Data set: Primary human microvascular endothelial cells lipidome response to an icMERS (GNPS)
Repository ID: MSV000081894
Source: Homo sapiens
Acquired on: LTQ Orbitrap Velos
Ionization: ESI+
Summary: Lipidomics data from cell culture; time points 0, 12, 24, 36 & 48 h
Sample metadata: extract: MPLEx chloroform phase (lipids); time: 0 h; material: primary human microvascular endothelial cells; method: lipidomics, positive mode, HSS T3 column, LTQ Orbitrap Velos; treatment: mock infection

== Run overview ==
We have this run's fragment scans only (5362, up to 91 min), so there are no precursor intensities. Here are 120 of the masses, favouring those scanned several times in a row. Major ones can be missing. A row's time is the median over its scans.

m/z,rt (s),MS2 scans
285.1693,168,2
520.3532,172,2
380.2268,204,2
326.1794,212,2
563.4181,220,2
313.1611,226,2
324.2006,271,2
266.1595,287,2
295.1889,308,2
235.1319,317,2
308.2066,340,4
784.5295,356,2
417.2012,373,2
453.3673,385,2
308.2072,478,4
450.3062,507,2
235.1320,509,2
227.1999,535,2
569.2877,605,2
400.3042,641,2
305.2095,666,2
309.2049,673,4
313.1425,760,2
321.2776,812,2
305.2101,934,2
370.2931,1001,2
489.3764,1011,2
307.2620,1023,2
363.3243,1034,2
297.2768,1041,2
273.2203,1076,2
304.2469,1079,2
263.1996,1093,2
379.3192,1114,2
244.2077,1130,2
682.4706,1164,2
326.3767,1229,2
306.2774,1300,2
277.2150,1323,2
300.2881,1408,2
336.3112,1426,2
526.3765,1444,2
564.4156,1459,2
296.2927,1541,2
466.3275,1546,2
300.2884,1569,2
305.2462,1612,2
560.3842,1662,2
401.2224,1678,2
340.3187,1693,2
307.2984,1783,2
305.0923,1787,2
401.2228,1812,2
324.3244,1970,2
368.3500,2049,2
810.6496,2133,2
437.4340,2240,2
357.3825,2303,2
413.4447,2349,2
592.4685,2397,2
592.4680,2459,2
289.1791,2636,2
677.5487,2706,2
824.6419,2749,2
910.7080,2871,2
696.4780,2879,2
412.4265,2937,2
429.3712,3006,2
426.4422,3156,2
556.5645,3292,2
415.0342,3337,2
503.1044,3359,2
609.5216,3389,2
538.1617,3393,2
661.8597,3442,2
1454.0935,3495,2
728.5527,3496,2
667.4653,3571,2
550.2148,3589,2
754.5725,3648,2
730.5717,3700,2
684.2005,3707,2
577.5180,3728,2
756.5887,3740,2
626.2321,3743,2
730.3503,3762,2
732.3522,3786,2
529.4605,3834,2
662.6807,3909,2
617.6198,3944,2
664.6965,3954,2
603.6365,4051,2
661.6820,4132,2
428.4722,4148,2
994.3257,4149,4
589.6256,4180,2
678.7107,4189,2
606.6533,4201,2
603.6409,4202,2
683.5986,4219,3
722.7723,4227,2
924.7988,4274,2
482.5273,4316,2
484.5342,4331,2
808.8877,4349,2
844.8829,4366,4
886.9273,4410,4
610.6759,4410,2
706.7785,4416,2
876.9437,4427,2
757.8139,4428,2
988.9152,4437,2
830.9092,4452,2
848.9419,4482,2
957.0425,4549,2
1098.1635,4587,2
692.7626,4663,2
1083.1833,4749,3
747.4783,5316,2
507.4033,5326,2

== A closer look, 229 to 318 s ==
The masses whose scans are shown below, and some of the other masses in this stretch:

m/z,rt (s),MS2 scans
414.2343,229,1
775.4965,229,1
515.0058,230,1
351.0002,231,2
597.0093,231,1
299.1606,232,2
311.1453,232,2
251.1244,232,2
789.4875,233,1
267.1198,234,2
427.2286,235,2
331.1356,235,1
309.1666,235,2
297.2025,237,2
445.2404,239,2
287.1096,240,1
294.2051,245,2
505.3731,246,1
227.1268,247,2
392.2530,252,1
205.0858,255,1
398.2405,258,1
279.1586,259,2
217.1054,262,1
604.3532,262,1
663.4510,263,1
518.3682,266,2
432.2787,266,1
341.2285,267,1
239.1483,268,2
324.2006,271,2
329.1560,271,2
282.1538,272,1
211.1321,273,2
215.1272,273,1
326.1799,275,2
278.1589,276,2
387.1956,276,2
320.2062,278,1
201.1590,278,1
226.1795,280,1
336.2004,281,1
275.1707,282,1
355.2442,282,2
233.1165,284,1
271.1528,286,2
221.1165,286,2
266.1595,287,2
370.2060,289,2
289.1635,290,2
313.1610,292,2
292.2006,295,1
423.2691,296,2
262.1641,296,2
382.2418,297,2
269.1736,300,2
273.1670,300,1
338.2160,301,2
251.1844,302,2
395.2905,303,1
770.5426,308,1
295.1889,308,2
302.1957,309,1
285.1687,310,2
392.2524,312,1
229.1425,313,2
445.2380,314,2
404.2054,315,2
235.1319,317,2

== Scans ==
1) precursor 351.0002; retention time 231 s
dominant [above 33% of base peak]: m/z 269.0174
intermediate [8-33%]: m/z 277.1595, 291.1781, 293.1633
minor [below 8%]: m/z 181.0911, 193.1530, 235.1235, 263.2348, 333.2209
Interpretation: Probably not a sample metabolite as such: salt cluster ion, C8H12O8Na5+. This scan alone may not settle the call.

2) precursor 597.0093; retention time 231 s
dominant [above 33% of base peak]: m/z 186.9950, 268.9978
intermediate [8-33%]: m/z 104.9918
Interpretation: Probably not a sample metabolite as such: salt cluster ion, C14H21O14Na8+.

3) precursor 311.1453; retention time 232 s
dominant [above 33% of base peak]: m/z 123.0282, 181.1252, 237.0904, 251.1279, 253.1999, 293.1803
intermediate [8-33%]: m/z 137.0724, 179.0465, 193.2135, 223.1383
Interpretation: Ion formula probably C14H24NaO6+. This scan alone may not settle the call. Much of the strong signal is not assigned to this ion.

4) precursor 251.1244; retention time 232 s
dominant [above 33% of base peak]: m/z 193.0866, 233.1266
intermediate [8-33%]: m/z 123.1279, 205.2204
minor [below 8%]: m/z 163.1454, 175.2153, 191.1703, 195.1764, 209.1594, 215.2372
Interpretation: Ion formula probably C12H20NaO4+. This scan alone may not settle the call. Much of the strong signal is not assigned to this ion.

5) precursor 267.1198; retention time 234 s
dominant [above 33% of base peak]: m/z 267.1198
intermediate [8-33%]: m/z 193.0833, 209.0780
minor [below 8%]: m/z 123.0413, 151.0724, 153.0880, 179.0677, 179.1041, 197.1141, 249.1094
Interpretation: Ion formula probably C12H20NaO5+. This spectrum alone may not be enough to confirm it.
Peaks: 123.0413 C5H8NaO2+ (loss of C7H12O3); 151.0724 C7H12NaO2+ (loss of C5H8O3); 153.0880 C7H14NaO2+ (loss of C5H6O3); 179.0677 C8H12NaO3+ (loss of C4H8O2); 179.1041 C9H16NaO2+ (loss of C3H4O3); 193.0833 C9H14NaO3+ (loss of C3H6O2); 197.1141 C9H18NaO3+ (loss of C3H2O2); 209.0780 C9H14NaO4+ (loss of C3H6O); 249.1094 C12H18NaO4+ (loss of H2O); 267.1198 precursor

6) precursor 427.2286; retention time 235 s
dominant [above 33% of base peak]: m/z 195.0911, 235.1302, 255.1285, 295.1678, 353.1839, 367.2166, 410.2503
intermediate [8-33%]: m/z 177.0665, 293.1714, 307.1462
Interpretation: Composition C20H36NaO8+; not identified further. This scan alone may not settle the call. Much of the strong signal is not assigned to this ion.

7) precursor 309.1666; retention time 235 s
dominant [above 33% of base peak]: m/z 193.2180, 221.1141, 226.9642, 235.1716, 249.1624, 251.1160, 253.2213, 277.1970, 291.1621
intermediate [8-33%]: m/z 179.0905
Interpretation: Ion formula probably C17H25O5+. This scan alone may not settle the call. Much of the strong signal is not assigned to this ion.

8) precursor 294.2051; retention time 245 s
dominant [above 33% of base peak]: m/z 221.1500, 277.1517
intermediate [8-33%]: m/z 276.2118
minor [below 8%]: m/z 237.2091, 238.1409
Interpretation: Ion formula probably C17H28NO3+. Much of the strong signal is not assigned to this ion.

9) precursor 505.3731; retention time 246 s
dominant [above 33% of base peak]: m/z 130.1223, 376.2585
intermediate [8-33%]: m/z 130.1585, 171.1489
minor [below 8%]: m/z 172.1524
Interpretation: Formula candidates: C28H49N4O4+, score 0.15. Fragments with one fitting formula: 130.1585 C8H20N+.

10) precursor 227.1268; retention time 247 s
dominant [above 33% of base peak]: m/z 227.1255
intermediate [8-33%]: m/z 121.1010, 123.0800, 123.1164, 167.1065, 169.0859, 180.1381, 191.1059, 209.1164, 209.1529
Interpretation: Mass differences fit H2O to 209.1164, 2 H2O to 191.1059, C2H4O2 to 167.1065. Fragments with one fitting formula: 123.1164 C9H15+, 121.1010 C9H13+.

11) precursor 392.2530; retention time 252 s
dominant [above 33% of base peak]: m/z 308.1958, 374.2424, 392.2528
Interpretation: C21H34N3O4+; most likely C21H33N3O4 as [M+H]+. No structure assigned.
Peaks: 308.1958 C16H26N3O3+ (loss of C5H8O); 374.2424 C21H32N3O3+ (loss of H2O); 392.2528 precursor
Possible structures for C21H33N3O4 [M+H]+ (probability): 0.04 CC(C)(C)C(=O)Nc1cc(NC(=O)C(C)(C)C)c(O)c(NC(=O)C(C)(C)C)c1 (in silico); 0.04 CC(C)CC(=O)Nc1cc(NC(=O)CC(C)C)c(O)c(NC(=O)CC(C)C)c1 (in silico); 0.03 CCCCC(=O)Nc1cc(NC(=O)CCCC)c(O)c(NC(=O)CCCC)c1 (in silico); 0.89 none of these

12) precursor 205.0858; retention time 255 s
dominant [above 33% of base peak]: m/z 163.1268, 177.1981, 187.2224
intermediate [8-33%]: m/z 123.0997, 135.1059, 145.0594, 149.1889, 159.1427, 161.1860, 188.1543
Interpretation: Ion formula probably C12H13O3+. This scan alone may not settle the call. Much of the strong signal is not assigned to this ion.

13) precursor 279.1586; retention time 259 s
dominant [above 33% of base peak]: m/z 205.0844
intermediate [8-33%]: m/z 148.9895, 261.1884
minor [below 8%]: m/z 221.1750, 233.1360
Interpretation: C16H23O4+; most likely C16H22O4 as [M+H]+. No structure assigned.
Peaks: 205.0844 C12H13O3+ (loss of C4H10O)

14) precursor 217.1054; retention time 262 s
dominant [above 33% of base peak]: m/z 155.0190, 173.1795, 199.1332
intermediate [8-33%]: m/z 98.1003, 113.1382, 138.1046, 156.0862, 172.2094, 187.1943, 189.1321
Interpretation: Unknown.

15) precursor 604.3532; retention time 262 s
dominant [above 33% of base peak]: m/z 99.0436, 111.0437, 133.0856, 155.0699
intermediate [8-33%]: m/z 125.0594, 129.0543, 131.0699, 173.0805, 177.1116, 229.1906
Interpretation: C26H54NO14+; most likely C26H50O14 as [M+NH4]+. No structure assigned.
Peaks: 99.0436 C5H7O2+; 111.0437 C6H7O2+; 125.0594 C7H9O2+; 129.0543 C6H9O3+; 131.0699 C6H11O3+; 133.0856 C6H13O3+; 155.0699 C8H11O3+; 173.0805 C8H13O4+; 177.1116 C8H17O4+

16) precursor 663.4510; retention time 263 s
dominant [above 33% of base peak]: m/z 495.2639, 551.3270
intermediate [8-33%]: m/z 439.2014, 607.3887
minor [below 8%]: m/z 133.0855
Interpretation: Likely Tris(2,4-di-tert-butylphenyl)phosphate, CC(C)(C)c1ccc(OP(=O)(Oc2ccc(C(C)(C)C)cc2C(C)(C)C)Oc2ccc(C(C)(C)C)cc2C(C)(C)C)c(C(C)(C)C)c1 or a close isomer (C42H63O4P, [M+H]+). Likely class: Organic phosphoric acids and derivatives.
Peaks: 439.2014 C26H32O4P+; 495.2639 C30H40O4P+ (loss of C12H24); 551.3270 C34H48O4P+ (loss of C8H16); 607.3887 C38H56O4P+ (loss of C4H8)
Possible structures for C42H63O4P [M+H]+ (probability): 0.40 Tris(2,4-di-tert-butylphenyl)phosphate, CC(C)(C)c1ccc(OP(=O)(Oc2ccc(C(C)(C)C)cc2C(C)(C)C)Oc2ccc(C(C)(C)C)cc2C(C)(C)C)c(C(C)(C)C)c1; 0.04 tris(3,5-ditert-butylphenyl) phosphate, CC(C)(C)c1cc(OP(=O)(Oc2cc(C(C)(C)C)cc(C(C)(C)C)c2)Oc2cc(C(C)(C)C)cc(C(C)(C)C)c2)cc(C(C)(C)C)c1; 0.56 none of these

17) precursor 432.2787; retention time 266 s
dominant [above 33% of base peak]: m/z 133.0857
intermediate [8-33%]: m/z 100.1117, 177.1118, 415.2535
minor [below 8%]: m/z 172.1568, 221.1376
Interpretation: Likely Nonaethylene glycol, OCCOCCOCCOCCOCCOCCOCCOCCOCCO (C18H38O10, [M+NH4]+).
Peaks: 133.0857 C6H13O3+; 177.1118 C8H17O4+; 221.1376 C10H21O5+; 415.2535 C18H39O10+ (loss of NH3)
Possible structures for C18H38O10 [M+NH4]+ (probability): 0.77 Nonaethylene glycol, OCCOCCOCCOCCOCCOCCOCCOCCOCCO; 0.23 none of these

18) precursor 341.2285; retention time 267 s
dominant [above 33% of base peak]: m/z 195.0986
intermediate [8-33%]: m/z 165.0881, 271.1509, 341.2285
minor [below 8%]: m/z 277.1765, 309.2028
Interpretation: Formula candidates: C17H34NaO5+, score 0.12.

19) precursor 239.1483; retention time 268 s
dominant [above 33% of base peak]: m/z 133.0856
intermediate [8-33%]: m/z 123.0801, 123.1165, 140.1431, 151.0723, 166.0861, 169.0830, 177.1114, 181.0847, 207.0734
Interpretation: Likely pentaethylene glycol, OCCOCCOCCOCCOCCO (C10H22O6, [M+H]+). Likely class: Organooxygen compounds.
Peaks: 123.0801 C8H11O+; 123.1165 C9H15+; 133.0856 C6H13O3+ (loss of C4H10O3); 177.1114 C8H17O4+ (loss of C2H6O2)
Possible structures for C10H22O6 [M+H]+ (probability): 0.73 pentaethylene glycol, OCCOCCOCCOCCOCCO; 0.27 none of these

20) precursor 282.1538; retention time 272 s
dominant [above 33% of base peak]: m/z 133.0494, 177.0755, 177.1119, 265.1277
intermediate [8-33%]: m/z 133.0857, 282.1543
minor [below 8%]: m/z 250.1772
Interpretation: [M+NH4]+ of C11H20O7; best candidate, uncertain: 1,3,6,9,12,15-hexaoxacycloheptadecan-2-one, O=C1OCCOCCOCCOCCOCCO1. Likely class: Organic carbonic acids and derivatives.
Peaks: 133.0494 C5H9O4+ (loss of C6H15NO3); 133.0857 C6H13O3+ (loss of C5H11NO4); 177.0755 C7H13O5+ (loss of C4H11NO2); 177.1119 C8H17O4+ (loss of C3H7NO3); 265.1277 C11H21O7+ (loss of NH3); 282.1543 precursor
Possible structures for C11H20O7 [M+NH4]+ (probability): 0.69 1,3,6,9,12,15-hexaoxacycloheptadecan-2-one, O=C1OCCOCCOCCOCCOCCO1; 0.03 1,3,6,9,12,15-hexaoxacycloheptadecan-4-one, O=C1COCCOCCOCCOCCOCO1; 0.28 none of these

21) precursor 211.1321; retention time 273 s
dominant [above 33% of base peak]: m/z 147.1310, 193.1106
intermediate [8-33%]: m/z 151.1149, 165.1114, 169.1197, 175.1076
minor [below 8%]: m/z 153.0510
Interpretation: Composition C12H19O3+; not identified further. This scan alone may not settle the call. Much of the strong signal is not assigned to this ion.

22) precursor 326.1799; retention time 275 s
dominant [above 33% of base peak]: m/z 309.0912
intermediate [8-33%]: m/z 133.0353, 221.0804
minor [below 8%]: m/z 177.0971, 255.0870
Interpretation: Composition C13H28NO8+; not identified further. This scan alone may not settle the call. Much of the strong signal is not assigned to this ion.

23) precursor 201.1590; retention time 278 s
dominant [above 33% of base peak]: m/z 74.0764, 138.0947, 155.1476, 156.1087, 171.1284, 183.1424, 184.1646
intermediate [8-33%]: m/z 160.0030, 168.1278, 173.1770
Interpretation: Ion formula probably C10H21N2O2+. Much of the strong signal is not assigned to this ion.

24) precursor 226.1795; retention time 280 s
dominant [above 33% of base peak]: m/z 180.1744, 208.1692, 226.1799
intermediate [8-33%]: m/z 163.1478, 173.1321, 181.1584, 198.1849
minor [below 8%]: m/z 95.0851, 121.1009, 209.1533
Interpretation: Composition C13H24NO2+; not identified further.
Peaks: 95.0851 C7H11+ (loss of C6H13NO2); 121.1009 C9H13+ (loss of C4H11NO2); 163.1478 C12H19+ (loss of CH5NO2); 173.1321 C13H17+ (loss of 2 H2O + NH3); 180.1744 C12H22N+ (loss of CH2O2); 181.1584 C12H21O+ (loss of CH3NO); 198.1849 C12H24NO+ (loss of CO); 208.1692 C13H22NO+ (loss of H2O); 209.1533 C13H21O2+ (loss of NH3); 226.1799 precursor

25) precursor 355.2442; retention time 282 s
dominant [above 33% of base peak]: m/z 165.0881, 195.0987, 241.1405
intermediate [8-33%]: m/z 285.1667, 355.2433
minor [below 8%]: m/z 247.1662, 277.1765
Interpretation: No confident match or formula.

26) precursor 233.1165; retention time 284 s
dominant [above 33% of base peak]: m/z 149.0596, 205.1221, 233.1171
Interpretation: Composition C14H17O3+; not identified further. Likely class: Organooxygen compounds.
Peaks: 149.0596 C9H9O2+ (loss of C5H8O); 205.1221 C13H17O2+ (loss of CO); 233.1171 precursor

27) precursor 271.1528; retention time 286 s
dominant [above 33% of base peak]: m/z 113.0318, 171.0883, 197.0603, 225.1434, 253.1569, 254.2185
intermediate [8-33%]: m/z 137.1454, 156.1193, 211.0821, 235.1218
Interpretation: Ion formula probably C14H23O5+. This scan alone may not settle the call. Much of the strong signal is not assigned to this ion.

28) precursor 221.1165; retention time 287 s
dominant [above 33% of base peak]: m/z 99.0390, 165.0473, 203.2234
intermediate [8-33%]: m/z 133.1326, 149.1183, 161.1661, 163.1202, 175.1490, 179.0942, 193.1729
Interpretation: Composition C13H17O3+; not identified further. This scan alone may not settle the call. Much of the strong signal is not assigned to this ion.

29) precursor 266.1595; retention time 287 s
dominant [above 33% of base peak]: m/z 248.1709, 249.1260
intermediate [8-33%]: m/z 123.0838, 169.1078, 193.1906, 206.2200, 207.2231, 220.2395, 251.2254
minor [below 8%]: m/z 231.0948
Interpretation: Fragments with one fitting formula: 169.1078 C7H13N4O+.

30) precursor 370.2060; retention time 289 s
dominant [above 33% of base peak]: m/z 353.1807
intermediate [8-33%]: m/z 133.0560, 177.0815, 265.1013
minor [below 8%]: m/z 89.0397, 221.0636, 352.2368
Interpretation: Formula candidates: C22H26F2N3+, score 0.53. If right, neutral C22H25F2N3, [M+H]+. If C22H26F2N3+: fragments: 353.1807 C22H23F2N2+, 177.0815 C10H10FN2+, 133.0560 C5H7F2N2+. Mass differences fit NH3 to 353.1807.

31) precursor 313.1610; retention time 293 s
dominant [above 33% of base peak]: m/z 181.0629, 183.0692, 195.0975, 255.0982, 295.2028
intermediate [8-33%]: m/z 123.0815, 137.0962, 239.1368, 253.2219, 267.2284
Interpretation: Ion formula probably C14H26NaO6+. This scan alone may not settle the call. Much of the strong signal is not assigned to this ion.

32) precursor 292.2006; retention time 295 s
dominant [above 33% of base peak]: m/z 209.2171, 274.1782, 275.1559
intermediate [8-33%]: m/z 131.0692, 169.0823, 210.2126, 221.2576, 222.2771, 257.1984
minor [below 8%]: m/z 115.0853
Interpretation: Ion formula probably C16H26N3O2+. This scan alone may not settle the call. Much of the strong signal is not assigned to this ion.

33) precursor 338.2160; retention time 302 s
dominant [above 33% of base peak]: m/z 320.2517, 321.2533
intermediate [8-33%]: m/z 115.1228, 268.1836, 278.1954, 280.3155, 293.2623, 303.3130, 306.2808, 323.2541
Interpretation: Mass differences fit C2H4O2 to 278.1954. Fragments with one fitting formula: 115.1228 C6H15N2+.

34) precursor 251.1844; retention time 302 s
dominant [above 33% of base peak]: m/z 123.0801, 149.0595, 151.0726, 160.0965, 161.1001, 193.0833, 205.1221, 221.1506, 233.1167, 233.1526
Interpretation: No confident match or formula.

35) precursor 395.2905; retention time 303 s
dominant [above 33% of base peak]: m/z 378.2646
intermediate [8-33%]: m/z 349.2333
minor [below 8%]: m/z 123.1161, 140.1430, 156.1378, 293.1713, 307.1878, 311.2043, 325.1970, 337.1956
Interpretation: Formula candidates: C22H39N2O4+, score 0.78. If C22H39N2O4+: assigned product ions: 378.2646 C22H36NO4+, 307.1878 C18H27O4+, 156.1378 C9H18NO+, 140.1430 C9H18N+, 123.1161 C9H15+. Mass differences fit NH3 to 378.2646.

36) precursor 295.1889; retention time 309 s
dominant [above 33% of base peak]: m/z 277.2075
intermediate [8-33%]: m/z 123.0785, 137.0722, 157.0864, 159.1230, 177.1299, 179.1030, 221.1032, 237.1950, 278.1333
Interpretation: Ion formula probably C17H27O4+. Much of the strong signal is not assigned to this ion.

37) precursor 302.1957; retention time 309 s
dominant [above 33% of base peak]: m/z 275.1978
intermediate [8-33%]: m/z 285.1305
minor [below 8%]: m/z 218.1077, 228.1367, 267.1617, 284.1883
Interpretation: Ion formula probably C15H28NO5+. This ion alone may not settle the call. Much of the strong signal is not assigned to this ion.

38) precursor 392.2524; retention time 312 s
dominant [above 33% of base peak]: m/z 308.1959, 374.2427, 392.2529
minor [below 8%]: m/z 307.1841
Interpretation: C21H34N3O4+; most likely C21H33N3O4 as [M+H]+. No structure assigned. Likely class: Benzene and substituted derivatives. This scan alone may not settle the call.
Peaks: 308.1959 C16H26N3O3+ (loss of C5H8O); 374.2427 C21H32N3O3+ (loss of H2O); 392.2529 precursor
Possible structures for C21H33N3O4 [M+H]+ (probability): 0.04 CC(C)(C)C(=O)Nc1cc(NC(=O)C(C)(C)C)c(O)c(NC(=O)C(C)(C)C)c1 (in silico); 0.03 CC(C)CC(=O)Nc1cc(NC(=O)CC(C)C)c(O)c(NC(=O)CC(C)C)c1 (in silico); 0.03 CCCCC(=O)Nc1cc(NC(=O)CCCC)c(O)c(NC(=O)CCCC)c1 (in silico); 0.90 none of these

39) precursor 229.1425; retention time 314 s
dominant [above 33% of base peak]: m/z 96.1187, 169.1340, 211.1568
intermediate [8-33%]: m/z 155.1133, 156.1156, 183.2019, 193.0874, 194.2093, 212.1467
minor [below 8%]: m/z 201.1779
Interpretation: Ion formula probably C12H21O4+. This ion alone may not settle the call. Much of the strong signal is not assigned to this ion.

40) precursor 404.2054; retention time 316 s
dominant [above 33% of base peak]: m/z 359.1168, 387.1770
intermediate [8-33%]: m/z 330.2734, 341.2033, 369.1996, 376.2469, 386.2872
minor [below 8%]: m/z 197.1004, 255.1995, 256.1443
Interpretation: Ion formula probably C22H30NO6+. Much of the strong signal is not assigned to this ion.

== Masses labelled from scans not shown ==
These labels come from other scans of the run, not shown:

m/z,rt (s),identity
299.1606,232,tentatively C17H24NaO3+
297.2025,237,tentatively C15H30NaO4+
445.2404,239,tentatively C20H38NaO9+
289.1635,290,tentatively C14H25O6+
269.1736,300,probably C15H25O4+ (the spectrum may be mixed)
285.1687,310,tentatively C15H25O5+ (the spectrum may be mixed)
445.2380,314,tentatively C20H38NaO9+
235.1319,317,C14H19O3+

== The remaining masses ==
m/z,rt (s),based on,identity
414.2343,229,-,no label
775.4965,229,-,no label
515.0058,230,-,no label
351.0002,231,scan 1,probably a salt cluster ion
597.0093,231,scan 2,probably a salt cluster ion
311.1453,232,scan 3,tentatively C14H24NaO6+ (the spectrum may be mixed)
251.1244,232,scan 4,tentatively C12H20NaO4+ (the spectrum may be mixed)
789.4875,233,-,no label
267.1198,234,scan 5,tentatively C12H20NaO5+
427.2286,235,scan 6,probably C20H36NaO8+ (the spectrum may be mixed)
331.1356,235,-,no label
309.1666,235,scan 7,tentatively C17H25O5+ (the spectrum may be mixed)
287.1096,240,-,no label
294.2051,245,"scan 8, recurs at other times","tentatively C17H28NO3+ (the spectrum may be mixed) (perhaps background, or a peak's tail)"
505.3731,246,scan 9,no label
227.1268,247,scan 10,no label
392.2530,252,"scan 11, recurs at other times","probably C21H33N3O4 [M+H]+ (perhaps background, or a peak's tail)"
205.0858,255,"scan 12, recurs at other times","tentatively C12H13O3+ (the spectrum may be mixed) (perhaps background, or a peak's tail)"
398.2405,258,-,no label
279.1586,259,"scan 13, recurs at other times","probably C16H22O4 [M+H]+ (perhaps background, or a peak's tail)"
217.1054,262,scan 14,no label
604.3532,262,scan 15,probably C26H50O14 [M+NH4]+
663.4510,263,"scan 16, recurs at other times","likely Tris(2,4-di-tert-butylphenyl)phosphate or an isomer, C42H63O4P [M+H]+, usually a lab contaminant (perhaps background, or a peak's tail)"
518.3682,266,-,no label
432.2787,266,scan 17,"likely Nonaethylene glycol, C18H38O10 [M+NH4]+, usually a lab contaminant"
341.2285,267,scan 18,no label
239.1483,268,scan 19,"likely pentaethylene glycol, C10H22O6 [M+H]+, usually a lab contaminant"
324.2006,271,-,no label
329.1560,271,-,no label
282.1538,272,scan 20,"tentatively 1,3,6,9,12,15-hexaoxacycloheptadecan-2-one, C11H20O7 [M+NH4]+, usually a lab contaminant"
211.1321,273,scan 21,probably C12H19O3+ (the spectrum may be mixed)
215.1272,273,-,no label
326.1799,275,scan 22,probably C13H28NO8+ (the spectrum may be mixed)
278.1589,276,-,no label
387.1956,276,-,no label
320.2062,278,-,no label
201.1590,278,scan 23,tentatively C10H21N2O2+ (the spectrum may be mixed)
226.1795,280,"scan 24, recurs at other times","C13H24NO2+ (perhaps background, or a peak's tail)"
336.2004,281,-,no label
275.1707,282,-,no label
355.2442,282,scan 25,no label
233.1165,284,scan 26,C14H17O3+
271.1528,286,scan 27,tentatively C14H23O5+ (the spectrum may be mixed)
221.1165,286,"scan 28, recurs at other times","probably C13H17O3+ (the spectrum may be mixed) (perhaps background, or a peak's tail)"
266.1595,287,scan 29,no label
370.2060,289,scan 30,no label
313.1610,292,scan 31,tentatively C14H26NaO6+ (the spectrum may be mixed)
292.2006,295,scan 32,tentatively C16H26N3O2+ (the spectrum may be mixed)
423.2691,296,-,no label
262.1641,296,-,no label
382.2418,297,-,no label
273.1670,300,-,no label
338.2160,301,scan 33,no label
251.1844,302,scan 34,no label
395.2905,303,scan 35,no label
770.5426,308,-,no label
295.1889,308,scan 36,tentatively C17H27O4+ (the spectrum may be mixed)
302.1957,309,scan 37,tentatively C15H28NO5+ (the spectrum may be mixed)
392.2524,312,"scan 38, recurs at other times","probably C21H33N3O4 [M+H]+ (perhaps background, or a peak's tail)"
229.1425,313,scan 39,tentatively C12H21O4+ (the spectrum may be mixed)
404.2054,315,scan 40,tentatively C22H30NO6+ (the spectrum may be mixed)